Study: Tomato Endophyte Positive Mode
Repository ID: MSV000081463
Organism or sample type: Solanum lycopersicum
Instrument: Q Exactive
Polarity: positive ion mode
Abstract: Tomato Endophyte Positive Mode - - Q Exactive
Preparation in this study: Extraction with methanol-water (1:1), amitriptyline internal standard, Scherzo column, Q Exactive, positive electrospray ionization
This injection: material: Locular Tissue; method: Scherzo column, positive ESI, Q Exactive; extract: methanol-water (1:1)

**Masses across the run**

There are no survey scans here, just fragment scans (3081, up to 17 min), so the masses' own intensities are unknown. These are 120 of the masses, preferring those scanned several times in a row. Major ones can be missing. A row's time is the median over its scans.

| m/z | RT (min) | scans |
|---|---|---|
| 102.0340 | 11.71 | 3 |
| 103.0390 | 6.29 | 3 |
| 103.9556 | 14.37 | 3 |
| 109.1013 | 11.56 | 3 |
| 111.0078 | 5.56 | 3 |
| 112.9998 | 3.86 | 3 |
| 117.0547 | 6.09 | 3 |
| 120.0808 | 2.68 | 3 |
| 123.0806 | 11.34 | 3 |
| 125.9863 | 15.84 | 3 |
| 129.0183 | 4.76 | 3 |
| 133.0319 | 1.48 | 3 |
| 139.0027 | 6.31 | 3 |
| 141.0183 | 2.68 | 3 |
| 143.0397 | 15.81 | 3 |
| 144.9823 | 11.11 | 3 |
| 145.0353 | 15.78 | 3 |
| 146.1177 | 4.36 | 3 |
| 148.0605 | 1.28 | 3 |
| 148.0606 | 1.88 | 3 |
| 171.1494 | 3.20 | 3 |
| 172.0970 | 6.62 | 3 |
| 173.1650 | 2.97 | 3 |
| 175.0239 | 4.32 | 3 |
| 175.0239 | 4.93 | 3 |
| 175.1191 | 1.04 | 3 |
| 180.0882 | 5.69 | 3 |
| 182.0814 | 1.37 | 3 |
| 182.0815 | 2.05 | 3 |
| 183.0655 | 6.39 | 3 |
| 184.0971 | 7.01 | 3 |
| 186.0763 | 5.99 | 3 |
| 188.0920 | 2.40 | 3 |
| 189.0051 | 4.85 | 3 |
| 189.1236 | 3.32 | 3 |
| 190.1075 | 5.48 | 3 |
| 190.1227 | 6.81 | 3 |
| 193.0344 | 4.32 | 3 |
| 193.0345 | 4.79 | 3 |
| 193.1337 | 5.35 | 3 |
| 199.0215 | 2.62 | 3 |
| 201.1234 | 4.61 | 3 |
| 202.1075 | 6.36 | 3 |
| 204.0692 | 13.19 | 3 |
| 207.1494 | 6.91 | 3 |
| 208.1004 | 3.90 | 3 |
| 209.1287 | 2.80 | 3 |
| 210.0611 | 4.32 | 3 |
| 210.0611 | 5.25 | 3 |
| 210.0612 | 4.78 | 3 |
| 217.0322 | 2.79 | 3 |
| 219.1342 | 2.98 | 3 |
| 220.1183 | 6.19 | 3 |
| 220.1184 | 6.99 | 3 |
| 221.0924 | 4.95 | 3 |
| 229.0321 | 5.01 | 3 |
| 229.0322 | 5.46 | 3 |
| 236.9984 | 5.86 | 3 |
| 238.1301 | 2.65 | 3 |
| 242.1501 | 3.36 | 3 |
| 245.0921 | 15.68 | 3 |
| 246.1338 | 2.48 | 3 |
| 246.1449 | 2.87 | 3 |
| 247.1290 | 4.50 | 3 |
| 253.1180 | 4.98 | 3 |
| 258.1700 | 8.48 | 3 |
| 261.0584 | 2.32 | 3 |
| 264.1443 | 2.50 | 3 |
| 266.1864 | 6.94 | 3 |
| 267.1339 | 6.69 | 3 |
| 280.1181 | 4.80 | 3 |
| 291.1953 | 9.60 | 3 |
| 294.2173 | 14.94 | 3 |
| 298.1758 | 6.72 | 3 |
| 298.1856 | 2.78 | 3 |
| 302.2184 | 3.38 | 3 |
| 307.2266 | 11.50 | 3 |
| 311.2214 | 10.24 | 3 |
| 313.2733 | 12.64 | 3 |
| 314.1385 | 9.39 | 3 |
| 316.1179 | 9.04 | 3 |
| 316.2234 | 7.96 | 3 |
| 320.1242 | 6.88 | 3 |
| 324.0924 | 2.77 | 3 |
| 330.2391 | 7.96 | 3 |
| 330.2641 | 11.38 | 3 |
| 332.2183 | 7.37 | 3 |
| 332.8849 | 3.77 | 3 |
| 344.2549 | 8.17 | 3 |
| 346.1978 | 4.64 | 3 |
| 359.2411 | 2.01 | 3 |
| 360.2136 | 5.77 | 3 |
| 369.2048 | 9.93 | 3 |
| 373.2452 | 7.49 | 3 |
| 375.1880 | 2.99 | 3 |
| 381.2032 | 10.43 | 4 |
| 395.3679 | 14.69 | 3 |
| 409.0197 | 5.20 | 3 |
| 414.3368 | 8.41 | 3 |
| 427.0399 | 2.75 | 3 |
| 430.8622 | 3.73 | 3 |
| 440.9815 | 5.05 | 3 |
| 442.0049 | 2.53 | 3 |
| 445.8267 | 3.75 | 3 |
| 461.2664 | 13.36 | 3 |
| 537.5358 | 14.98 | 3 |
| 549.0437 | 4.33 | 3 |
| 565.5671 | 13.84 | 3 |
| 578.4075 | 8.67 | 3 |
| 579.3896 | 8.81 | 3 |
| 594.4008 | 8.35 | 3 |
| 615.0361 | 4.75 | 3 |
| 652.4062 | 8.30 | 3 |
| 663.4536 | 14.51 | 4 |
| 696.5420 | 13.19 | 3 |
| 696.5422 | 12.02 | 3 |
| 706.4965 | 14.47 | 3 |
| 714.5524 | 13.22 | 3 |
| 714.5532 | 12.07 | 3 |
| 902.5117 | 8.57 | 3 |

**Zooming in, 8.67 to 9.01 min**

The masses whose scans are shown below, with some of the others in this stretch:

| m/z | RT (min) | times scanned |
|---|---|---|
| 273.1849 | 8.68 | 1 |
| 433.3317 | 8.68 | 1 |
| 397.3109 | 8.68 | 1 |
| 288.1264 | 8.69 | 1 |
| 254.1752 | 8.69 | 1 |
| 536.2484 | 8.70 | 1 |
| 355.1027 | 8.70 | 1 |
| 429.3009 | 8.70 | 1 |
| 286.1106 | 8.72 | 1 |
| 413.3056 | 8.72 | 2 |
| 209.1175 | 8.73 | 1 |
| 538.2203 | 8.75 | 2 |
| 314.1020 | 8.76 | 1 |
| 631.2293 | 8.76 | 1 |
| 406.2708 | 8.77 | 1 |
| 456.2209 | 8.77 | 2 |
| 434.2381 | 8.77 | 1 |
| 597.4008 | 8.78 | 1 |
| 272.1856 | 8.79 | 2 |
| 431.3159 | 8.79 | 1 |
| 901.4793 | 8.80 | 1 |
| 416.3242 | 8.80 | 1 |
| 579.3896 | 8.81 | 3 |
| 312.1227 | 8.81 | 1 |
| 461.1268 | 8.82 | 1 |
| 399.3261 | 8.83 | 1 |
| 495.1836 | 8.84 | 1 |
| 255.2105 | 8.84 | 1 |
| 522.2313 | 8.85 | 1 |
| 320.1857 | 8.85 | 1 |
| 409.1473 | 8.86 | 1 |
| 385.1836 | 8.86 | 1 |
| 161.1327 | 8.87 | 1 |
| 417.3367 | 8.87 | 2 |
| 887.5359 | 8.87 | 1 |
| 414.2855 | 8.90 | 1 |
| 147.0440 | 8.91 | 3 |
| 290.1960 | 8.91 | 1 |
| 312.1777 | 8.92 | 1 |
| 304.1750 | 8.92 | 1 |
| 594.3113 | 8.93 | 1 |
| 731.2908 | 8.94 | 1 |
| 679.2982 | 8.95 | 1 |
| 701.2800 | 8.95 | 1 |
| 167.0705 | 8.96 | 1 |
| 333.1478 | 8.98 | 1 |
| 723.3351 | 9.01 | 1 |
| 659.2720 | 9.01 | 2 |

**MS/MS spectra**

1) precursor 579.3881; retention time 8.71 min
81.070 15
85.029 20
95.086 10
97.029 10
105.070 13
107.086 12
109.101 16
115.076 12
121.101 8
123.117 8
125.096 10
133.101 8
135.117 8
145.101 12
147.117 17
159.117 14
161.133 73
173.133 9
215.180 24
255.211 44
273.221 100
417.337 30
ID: Likely Timosaponin a1, CC1CCC2(OC1)OC1CC3C4CCC5CC(OC6OC(CO)C(O)C(O)C6O)CCC5(C)C4CCC3(C)C1C2C or a close isomer (C33H54O8, [M+H]+). (p = 0.79).
Peaks: 81.070 C6H9+; 85.029 C4H5O2+; 95.086 C7H11+; 97.029 C5H5O2+; 105.070 C8H9+; 107.086 C8H11+; 109.101 C8H13+; 115.076 C6H11O2+; 121.101 C9H13+; 123.117 C9H15+; 125.096 C8H13O+; 133.101 C10H13+; 135.117 C10H15+; 145.101 C11H13+; 147.117 C11H15+; 159.117 C12H15+; 161.133 C12H17+; 173.133 C13H17+; 215.180 C16H23+; 255.211 C19H27+; 273.221 C19H29O+; 417.337 C27H45O3+
Structure candidates, most likely first: Timosaponin a1, CC1CCC2(OC1)OC1CC3C4CCC5CC(OC6OC(CO)C(O)C(O)C6O)CCC5(C)C4CCC3(C)C1C2C as [M+H]+: 0.09; Asparagoside B, CC(CCC1(O)OC2CC3C4CCC5CC(O)CCC5(C)C4CCC3(C)C2C1C)COC1OC(CO)C(O)C(O)C1O as [M+H-H2O]+: 0.04; CC1CCC2(OC1)OC1CC3C4CCC5CC(OC(O)C(O)=C(O)C(O)CCO)CCC5(C)C4CCC3(C)C1C2C as [M+H]+: 0.04; other: 0.83

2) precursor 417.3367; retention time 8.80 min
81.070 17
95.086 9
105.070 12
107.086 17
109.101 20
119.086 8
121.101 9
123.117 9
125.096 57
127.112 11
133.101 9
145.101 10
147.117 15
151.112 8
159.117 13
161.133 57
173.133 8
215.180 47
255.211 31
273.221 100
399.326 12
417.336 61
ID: Composition C27H45O3+; not identified further. (p = 1.00).
Peaks: 81.070 C6H9+; 95.086 C7H11+; 105.070 C8H9+; 107.086 C8H11+; 109.101 C8H13+; 119.086 C9H11+; 121.101 C9H13+; 123.117 C9H15+; 125.096 C8H13O+; 127.112 C8H15O+; 133.101 C10H13+; 145.101 C11H13+; 147.117 C11H15+; 151.112 C10H15O+; 159.117 C12H15+; 161.133 C12H17+; 173.133 C13H17+; 215.180 C16H23+; 255.211 C19H27+; 273.221 C19H29O+; 399.326 C27H43O2+ (loss of H2O); 417.336 precursor

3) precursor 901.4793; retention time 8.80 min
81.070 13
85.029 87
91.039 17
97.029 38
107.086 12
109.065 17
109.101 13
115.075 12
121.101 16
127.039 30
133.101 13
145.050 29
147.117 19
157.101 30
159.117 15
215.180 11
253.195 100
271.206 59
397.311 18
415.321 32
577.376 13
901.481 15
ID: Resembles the [M+H-H2O]+ spectrum of Protodeltonin (CC(CCC1(O)OC2CC3C4CC=C5CC(OC6OC(CO)C(OC7OC(CO)C(O)C(O)C7O)C(O)C6OC6OC(C)C(O)C(O)C6O)CCC5(C)C4CCC3(C)C2C1C)COC1OC(CO)C(O)C(O)C1O, m/z 1047.5371); the precursor differs by -C6H10O4. Ion formula C45H73O18+. The scaffold is a hypothesis.
Peaks: 81.070 C6H9+; 85.029 C4H5O2+; 97.029 C5H5O2+; 107.086 C8H11+; 109.065 C7H9O+; 109.101 C8H13+; 115.075 C6H11O2+; 121.101 C9H13+; 127.039 C6H7O3+; 133.101 C10H13+; 145.050 C6H9O4+; 147.117 C11H15+; 157.101 C12H13+; 159.117 C12H15+; 253.195 C19H25+; 271.206 C19H27O+; 397.311 C27H41O2+; 415.321 C27H43O3+; 901.481 precursor

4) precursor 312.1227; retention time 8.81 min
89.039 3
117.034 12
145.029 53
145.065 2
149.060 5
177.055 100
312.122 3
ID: Composition C18H18NO4+; not identified further. (p = 1.00).
Peaks: 117.034 C8H5O+; 145.029 C9H5O2+; 149.060 C9H9O2+; 177.055 C10H9O3+; 312.122 precursor

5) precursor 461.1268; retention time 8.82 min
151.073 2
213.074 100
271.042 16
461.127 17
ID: Likely formula C17H26O13 ([M+Na]+, ion C17H26NaO13+). (p = 0.99).
Peaks: 213.074 C8H14NaO5+; 271.042 C9H12NaO8+; 461.127 precursor

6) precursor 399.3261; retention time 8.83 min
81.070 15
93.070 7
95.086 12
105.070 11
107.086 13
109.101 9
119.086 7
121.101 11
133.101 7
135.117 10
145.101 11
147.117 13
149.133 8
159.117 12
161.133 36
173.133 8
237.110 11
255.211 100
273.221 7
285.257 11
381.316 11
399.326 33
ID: Composition C27H43O2+; not identified further. (p = 1.00). Likely class: Prenol lipids.
Peaks: 81.070 C6H9+; 93.070 C7H9+; 95.086 C7H11+; 105.070 C8H9+; 107.086 C8H11+; 109.101 C8H13+; 119.086 C9H11+; 121.101 C9H13+; 133.101 C10H13+; 135.117 C10H15+; 145.101 C11H13+; 147.117 C11H15+; 149.133 C11H17+; 159.117 C12H15+; 161.133 C12H17+; 173.133 C13H17+; 255.211 C19H27+; 273.221 C19H29O+; 285.257 C21H33+; 381.316 C27H41O+ (loss of H2O); 399.326 precursor

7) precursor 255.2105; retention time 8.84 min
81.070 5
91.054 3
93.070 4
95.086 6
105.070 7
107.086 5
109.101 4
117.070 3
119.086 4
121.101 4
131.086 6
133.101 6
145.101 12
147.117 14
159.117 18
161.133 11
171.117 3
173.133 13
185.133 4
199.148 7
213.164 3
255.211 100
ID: Composition C19H27+; not identified further. (p = 1.00). Likely class: Steroids and steroid derivatives.
Peaks: 81.070 C6H9+; 91.054 C7H7+; 93.070 C7H9+; 95.086 C7H11+; 105.070 C8H9+; 107.086 C8H11+; 109.101 C8H13+; 117.070 C9H9+; 119.086 C9H11+; 121.101 C9H13+; 131.086 C10H11+; 133.101 C10H13+; 145.101 C11H13+; 147.117 C11H15+; 159.117 C12H15+ (loss of C7H12); 161.133 C12H17+ (loss of C7H10); 171.117 C13H15+ (loss of C6H12); 173.133 C13H17+ (loss of C6H10); 185.133 C14H17+ (loss of C5H10); 199.148 C15H19+ (loss of C4H8); 213.164 C16H21+ (loss of C3H6); 255.211 precursor

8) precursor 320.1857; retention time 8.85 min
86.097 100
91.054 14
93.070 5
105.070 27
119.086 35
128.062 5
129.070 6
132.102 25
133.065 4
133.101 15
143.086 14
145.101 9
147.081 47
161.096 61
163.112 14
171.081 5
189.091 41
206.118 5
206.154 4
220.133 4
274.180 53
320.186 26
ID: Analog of JA-L-Ile (CCC=CCC1C(=O)CCC1CC(=O)NC(C(=O)O)C(C)CC); mass difference -4.0313, -H4. Likely C18H25NO4, observed as [M+H]+. The link is tentative.
Peaks: 86.097 C5H12N+; 91.054 C7H7+; 93.070 C7H9+; 105.070 C8H9+; 119.086 C9H11+; 129.070 C10H9+; 132.102 C6H14NO2+; 133.101 C10H13+; 143.086 C11H11+; 147.081 C10H11O+; 161.096 C11H13O+; 171.081 C12H11O+; 189.091 C12H13O2+; 206.118 C12H16NO2+; 274.180 C17H24NO2+ (loss of CH2O2); 320.186 precursor

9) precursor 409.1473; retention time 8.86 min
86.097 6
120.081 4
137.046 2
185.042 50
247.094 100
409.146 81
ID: Likely formula C18H26O9 ([M+Na]+, ion C18H26NaO9+). (p = 0.99).
Peaks: 185.042 C6H10NaO5+; 247.094 C12H16NaO4+; 409.146 precursor

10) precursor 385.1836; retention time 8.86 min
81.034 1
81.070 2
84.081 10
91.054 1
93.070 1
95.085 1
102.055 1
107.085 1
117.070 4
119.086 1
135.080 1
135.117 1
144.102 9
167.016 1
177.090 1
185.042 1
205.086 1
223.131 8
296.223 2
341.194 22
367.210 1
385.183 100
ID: Losses from the precursor: CO2 to 341.194, C6H10O5 to 223.131. By mass alone: 144.102 C7H14NO2+, 117.070 C9H9+, 107.085 C8H11+, 102.055 C4H8NO2+, 84.081 C5H10N+, 81.070 C6H9+. Commonly read as 84.081 (lysine or pipecolate immonium), though other structures fit. Formula: undetermined. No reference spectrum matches.

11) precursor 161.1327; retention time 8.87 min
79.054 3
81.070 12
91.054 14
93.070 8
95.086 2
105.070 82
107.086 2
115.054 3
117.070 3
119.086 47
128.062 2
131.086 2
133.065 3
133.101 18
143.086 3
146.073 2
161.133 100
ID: Composition C12H17+; not identified further. (p = 0.99).
Peaks: 79.054 C6H7+ (loss of C6H10); 81.070 C6H9+ (loss of C6H8); 91.054 C7H7+ (loss of C5H10); 93.070 C7H9+ (loss of C5H8); 105.070 C8H9+ (loss of C4H8); 117.070 C9H9+ (loss of C3H8); 119.086 C9H11+ (loss of C3H6); 133.101 C10H13+ (loss of C2H4); 161.133 precursor

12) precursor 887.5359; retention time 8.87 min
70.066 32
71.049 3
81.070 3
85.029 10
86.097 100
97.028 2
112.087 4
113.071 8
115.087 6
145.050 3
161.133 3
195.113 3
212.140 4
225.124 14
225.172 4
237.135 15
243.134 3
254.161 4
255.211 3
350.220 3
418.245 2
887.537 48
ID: Ion formula probably C43H71N10O10+. (p = 0.69).
Peaks: 70.066 C4H8N+; 85.029 C4H5O2+; 86.097 C5H12N+; 113.071 C5H9N2O+; 115.087 C5H11N2O+; 225.124 C11H17N2O3+; 237.135 C11H17N4O2+; 887.537 precursor

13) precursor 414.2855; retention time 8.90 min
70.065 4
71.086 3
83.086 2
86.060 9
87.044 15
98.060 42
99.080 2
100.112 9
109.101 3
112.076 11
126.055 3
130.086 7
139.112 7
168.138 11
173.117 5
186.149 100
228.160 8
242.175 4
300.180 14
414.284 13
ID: Likely formula C22H39NO6 ([M+H]+, ion C22H40NO6+). (p = 0.70).
Peaks: 86.060 C4H8NO+; 87.044 C4H7O2+; 98.060 C5H8NO+; 100.112 C6H14N+; 112.076 C6H10NO+; 130.086 C6H12NO2+; 139.112 C9H15O+; 168.138 C10H18NO+; 173.117 C9H17O3+; 186.149 C10H20NO2+; 228.160 C12H22NO3+; 242.175 C13H24NO3+; 300.180 C15H26NO5+; 414.284 precursor

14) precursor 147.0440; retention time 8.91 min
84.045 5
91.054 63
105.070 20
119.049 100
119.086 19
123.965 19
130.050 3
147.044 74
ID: Composition C9H7O2+; not identified further. (p = 1.00).
Peaks: 91.054 C7H7+ (loss of C2O2); 119.049 C8H7O+ (loss of CO); 147.044 precursor

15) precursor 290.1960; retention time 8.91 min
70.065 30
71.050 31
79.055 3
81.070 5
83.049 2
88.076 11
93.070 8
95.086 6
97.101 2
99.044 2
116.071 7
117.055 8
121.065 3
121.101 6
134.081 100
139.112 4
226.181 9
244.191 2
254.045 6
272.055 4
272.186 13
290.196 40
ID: Level 3: related to the [M+H]+ ion of 3-hydroxynonanoyl proline, CCCCCCC(O)CC(=O)N1CCCC1C(=O)O, with +H2O (+18.0106 Da). Ion formula C14H28NO5+. The link is tentative.
Peaks: 70.065 C4H8N+; 79.055 C6H7+; 81.070 C6H9+; 88.076 C4H10NO+; 93.070 C7H9+; 95.086 C7H11+; 97.101 C7H13+; 116.071 C5H10NO2+; 121.101 C9H13+; 134.081 C5H12NO3+; 139.112 C9H15O+; 226.181 C13H24NO2+ (loss of CH2O2 + H2O); 244.191 C13H26NO3+ (loss of CH2O2); 272.186 C14H26NO4+ (loss of H2O); 290.196 precursor

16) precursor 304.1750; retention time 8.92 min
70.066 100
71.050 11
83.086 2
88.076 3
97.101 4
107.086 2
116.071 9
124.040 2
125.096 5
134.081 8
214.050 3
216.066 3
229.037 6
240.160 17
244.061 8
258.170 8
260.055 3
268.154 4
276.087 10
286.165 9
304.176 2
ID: Likely formula C14H25NO6 ([M+H]+, ion C14H26NO6+). (p = 0.97). Likely class: Fatty Acyls.
Peaks: 70.066 C4H8N+; 71.050 C4H7O+; 97.101 C7H13+; 116.071 C5H10NO2+; 125.096 C8H13O+; 134.081 C5H12NO3+; 240.160 C13H22NO3+ (loss of CH2O2 + H2O); 258.170 C13H24NO4+ (loss of CH2O2); 286.165 C14H24NO5+ (loss of H2O); 304.176 precursor
Structure candidates for C14H25NO6 [M+H]+, most likely first: O=C(O)CCCCCCCC(=O)NC(CCCO)C(=O)O (in silico): 0.11; other: 0.89

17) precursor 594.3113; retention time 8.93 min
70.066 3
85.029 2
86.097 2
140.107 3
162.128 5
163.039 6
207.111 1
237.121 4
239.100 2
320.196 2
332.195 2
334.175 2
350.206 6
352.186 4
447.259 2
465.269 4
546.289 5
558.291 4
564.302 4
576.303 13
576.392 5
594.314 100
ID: Ion formula probably C26H45N5NaO9+. (p = 0.76).
Peaks: 70.066 C4H8N+; 85.029 C4H5O2+; 86.097 C5H12N+; 140.107 C8H14NO+; 162.128 C11H16N+; 163.039 C9H7O3+; 207.111 C9H16N2NaO2+; 239.100 C9H16N2NaO4+; 332.195 C16H27N3NaO3+; 334.175 C15H25N3NaO4+; 350.206 C16H29N3NaO4+; 465.269 C21H38N4NaO6+; 546.289 C25H41N5NaO7+ (loss of CH4O2); 564.302 C25H43N5NaO8+ (loss of CH2O); 576.303 C26H43N5NaO8+ (loss of H2O); 594.314 precursor

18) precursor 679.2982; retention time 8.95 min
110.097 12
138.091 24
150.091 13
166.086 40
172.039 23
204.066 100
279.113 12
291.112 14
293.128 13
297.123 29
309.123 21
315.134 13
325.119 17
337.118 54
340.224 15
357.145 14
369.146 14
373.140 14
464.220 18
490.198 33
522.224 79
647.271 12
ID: [M+H]+ of C35H42N4O10; best candidate, uncertain: Hv-NCC-1, COC(=O)C1C(=O)c2c([nH]c(Cc3[nH]c(C=O)c(C)c3CCO)c2C)C1c1[nH]c(CC2NC(=O)C(C(O)CO)=C2C)c(C)c1CCC(=O)O. (p = 0.56). Likely class: Tetrapyrroles and derivatives.
Peaks: 110.097 C7H12N+; 138.091 C8H12NO+; 150.091 C9H12NO+; 166.086 C9H12NO2+; 172.039 C10H6NO2+; 204.066 C11H10NO3+; 279.113 C17H15N2O2+; 291.112 C18H15N2O2+; 293.128 C18H17N2O2+; 297.123 C17H17N2O3+; 309.123 C18H17N2O3+; 315.134 C17H19N2O4+; 325.119 C18H17N2O4+; 337.118 C19H17N2O4+; 340.224 C17H30N3O4+; 357.145 C19H21N2O5+; 369.146 C20H21N2O5+; 373.140 C19H21N2O6+; 490.198 C27H28N3O6+; 522.224 C28H32N3O7+; 647.271 C34H39N4O9+ (loss of CH4O)
Structure candidates for C35H42N4O10 [M+H]+, most likely first: Hv-NCC-1, COC(=O)C1C(=O)c2c([nH]c(Cc3[nH]c(C=O)c(C)c3CCO)c2C)C1c1[nH]c(CC2NC(=O)C(C(O)CO)=C2C)c(C)c1CCC(=O)O: 0.56; other: 0.44

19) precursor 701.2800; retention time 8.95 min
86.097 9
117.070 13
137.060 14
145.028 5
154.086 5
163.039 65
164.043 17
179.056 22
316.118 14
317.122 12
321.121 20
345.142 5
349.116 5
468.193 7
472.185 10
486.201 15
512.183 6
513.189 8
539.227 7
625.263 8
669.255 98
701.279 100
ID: Elutes with scan 18, and together they fit one molecule, C35H42N4O10, as [M+H]+ there and [M+Na]+ here. [M+Na]+ of C35H42N4O10; best candidate, uncertain: Hv-NCC-1, COC(=O)C1C(=O)c2c([nH]c(Cc3[nH]c(C=O)c(C)c3CCO)c2C)C1c1[nH]c(CC2NC(=O)C(C(O)CO)=C2C)c(C)c1CCC(=O)O. (p = 0.53). Likely class: Tetrapyrroles and derivatives. Another ion of the same compound would help confirm this.
Peaks: 86.097 C5H12N+; 117.070 C9H9+; 137.060 C8H9O2+; 145.028 C9H5O2+; 154.086 C8H12NO2+; 163.039 C9H7O3+; 179.056 C6H11O6+; 316.118 C17H18NO5+; 349.116 C18H18N2NaO4+; 468.193 C28H26N3O4+; 539.227 C29H32N4NaO5+; 625.263 C33H38N4NaO7+ (loss of C2H4O3); 669.255 C34H38N4NaO9+ (loss of CH4O); 701.279 precursor

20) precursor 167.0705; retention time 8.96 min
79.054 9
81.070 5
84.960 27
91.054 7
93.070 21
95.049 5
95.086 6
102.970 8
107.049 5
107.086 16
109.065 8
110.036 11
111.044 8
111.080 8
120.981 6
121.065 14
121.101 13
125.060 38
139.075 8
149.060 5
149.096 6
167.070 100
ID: Composition C9H11O3+; not identified further. (p = 1.00).
Peaks: 79.054 C6H7+ (loss of C3H4O3); 81.070 C6H9+ (loss of C3H2O3); 91.054 C7H7+ (loss of C2H4O3); 93.070 C7H9+ (loss of C2H2O3); 95.049 C6H7O+ (loss of C3H4O2); 95.086 C7H11+ (loss of C2O3); 107.049 C7H7O+ (loss of C2H4O2); 109.065 C7H9O+ (loss of C2H2O2); 110.036 C6H6O2+•; 111.044 C6H7O2+ (loss of C3H4O); 111.080 C7H11O+ (loss of C2O2); 121.065 C8H9O+ (loss of CH2O2); 125.060 C7H9O2+ (loss of C2H2O); 139.075 C8H11O2+ (loss of CO); 149.060 C9H9O2+ (loss of H2O); 167.070 precursor

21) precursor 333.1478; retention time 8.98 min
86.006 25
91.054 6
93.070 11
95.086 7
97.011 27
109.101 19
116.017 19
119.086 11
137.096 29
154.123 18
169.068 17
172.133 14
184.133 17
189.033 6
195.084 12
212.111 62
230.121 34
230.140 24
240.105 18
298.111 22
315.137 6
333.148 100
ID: Likely formula C14H24N2O5S ([M+H]+, ion C14H25N2O5S+). (p = 0.89).
Peaks: 86.006 C3H4NS+; 91.054 C7H7+; 93.070 C7H9+; 95.086 C7H11+; 97.011 C5H5S+; 109.101 C8H13+; 116.017 C4H6NOS+; 119.086 C9H11+; 137.096 C9H13O+; 154.123 C9H16NO+; 169.068 C9H13OS+; 172.133 C9H18NO2+; 184.133 C10H18NO2+; 189.033 C6H9N2O3S+; 195.084 C11H15OS+; 212.111 C11H18NOS+; 230.121 C11H20NO2S+; 230.140 C11H20NO4+; 240.105 C12H18NO2S+ (loss of C2H7NO3); 298.111 C14H20NO4S+ (loss of H2O + NH3); 315.137 C14H23N2O4S+ (loss of H2O); 333.148 precursor
Structure candidates for C14H24N2O5S [M+H]+, most likely first: O=C(O)CCCCCCCC1NC(C(=O)NCC(=O)O)CS1 (in silico): 0.17; other: 0.83

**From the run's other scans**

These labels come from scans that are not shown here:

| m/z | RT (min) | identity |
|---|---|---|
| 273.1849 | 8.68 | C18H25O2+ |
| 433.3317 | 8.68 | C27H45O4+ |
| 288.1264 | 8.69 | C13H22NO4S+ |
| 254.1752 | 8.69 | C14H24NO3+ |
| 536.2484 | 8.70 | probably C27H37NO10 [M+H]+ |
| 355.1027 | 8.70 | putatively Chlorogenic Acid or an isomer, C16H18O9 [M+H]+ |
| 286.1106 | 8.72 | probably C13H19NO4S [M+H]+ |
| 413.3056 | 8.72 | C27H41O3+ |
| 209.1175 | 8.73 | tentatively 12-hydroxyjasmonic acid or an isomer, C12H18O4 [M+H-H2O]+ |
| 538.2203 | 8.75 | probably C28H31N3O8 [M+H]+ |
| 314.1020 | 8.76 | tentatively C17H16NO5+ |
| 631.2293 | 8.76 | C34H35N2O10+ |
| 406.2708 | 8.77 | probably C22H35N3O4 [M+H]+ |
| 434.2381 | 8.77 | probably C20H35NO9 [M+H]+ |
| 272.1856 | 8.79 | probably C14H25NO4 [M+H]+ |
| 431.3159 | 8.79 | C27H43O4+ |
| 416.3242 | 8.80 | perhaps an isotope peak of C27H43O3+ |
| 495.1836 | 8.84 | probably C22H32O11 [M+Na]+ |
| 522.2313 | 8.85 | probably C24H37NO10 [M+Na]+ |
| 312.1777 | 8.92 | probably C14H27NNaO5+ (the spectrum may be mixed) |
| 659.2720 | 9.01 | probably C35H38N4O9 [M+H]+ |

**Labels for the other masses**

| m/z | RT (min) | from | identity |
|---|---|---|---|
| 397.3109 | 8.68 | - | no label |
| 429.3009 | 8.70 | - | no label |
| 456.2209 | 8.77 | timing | probably [M+Na]+ of the molecule that gives 434.2381 (C20H35NO9) |
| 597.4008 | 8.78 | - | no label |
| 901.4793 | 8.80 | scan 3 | C45H73O18+ |
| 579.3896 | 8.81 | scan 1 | likely Timosaponin a1 or an isomer, C33H54O8 [M+H]+ |
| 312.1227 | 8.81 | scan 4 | C18H18NO4+ |
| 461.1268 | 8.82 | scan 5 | probably C17H26O13 [M+Na]+ |
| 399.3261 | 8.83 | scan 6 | C27H43O2+ |
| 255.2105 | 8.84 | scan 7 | C19H27+ |
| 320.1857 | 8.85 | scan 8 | probably C18H25NO4 [M+H]+ |
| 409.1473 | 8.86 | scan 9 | probably C18H26O9 [M+Na]+ |
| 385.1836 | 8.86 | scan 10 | no label |
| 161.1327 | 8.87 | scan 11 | C12H17+ |
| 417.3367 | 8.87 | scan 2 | C27H45O3+ |
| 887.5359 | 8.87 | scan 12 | tentatively C43H71N10O10+ |
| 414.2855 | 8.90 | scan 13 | probably C22H39NO6 [M+H]+ |
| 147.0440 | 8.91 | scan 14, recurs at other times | C9H7O2+ (perhaps background, or a peak's tail) |
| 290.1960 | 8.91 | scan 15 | C14H28NO5+ |
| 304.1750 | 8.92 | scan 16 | probably C14H25NO6 [M+H]+ |
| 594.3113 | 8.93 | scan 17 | tentatively C26H45N5NaO9+ |
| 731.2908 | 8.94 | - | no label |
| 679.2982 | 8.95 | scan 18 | tentatively Hv-NCC-1, C35H42N4O10 [M+H]+ |
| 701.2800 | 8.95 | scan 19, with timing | probably [M+Na]+ of the molecule that gives 679.2982 (tentatively Hv-NCC-1) |
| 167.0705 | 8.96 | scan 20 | C9H11O3+ |
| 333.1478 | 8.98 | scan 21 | probably C14H24N2O5S [M+H]+ |
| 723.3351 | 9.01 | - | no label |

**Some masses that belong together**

- At 8.77 min, 2 masses probably come from one molecule, C20H35NO9: 434.2381 [M+H]+ and 456.2209 [M+Na]+.
- At 8.95 min, 2 masses probably come from one molecule, tentatively Hv-NCC-1 (C35H42N4O10): 679.2982 [M+H]+ and 701.2800 [M+Na]+.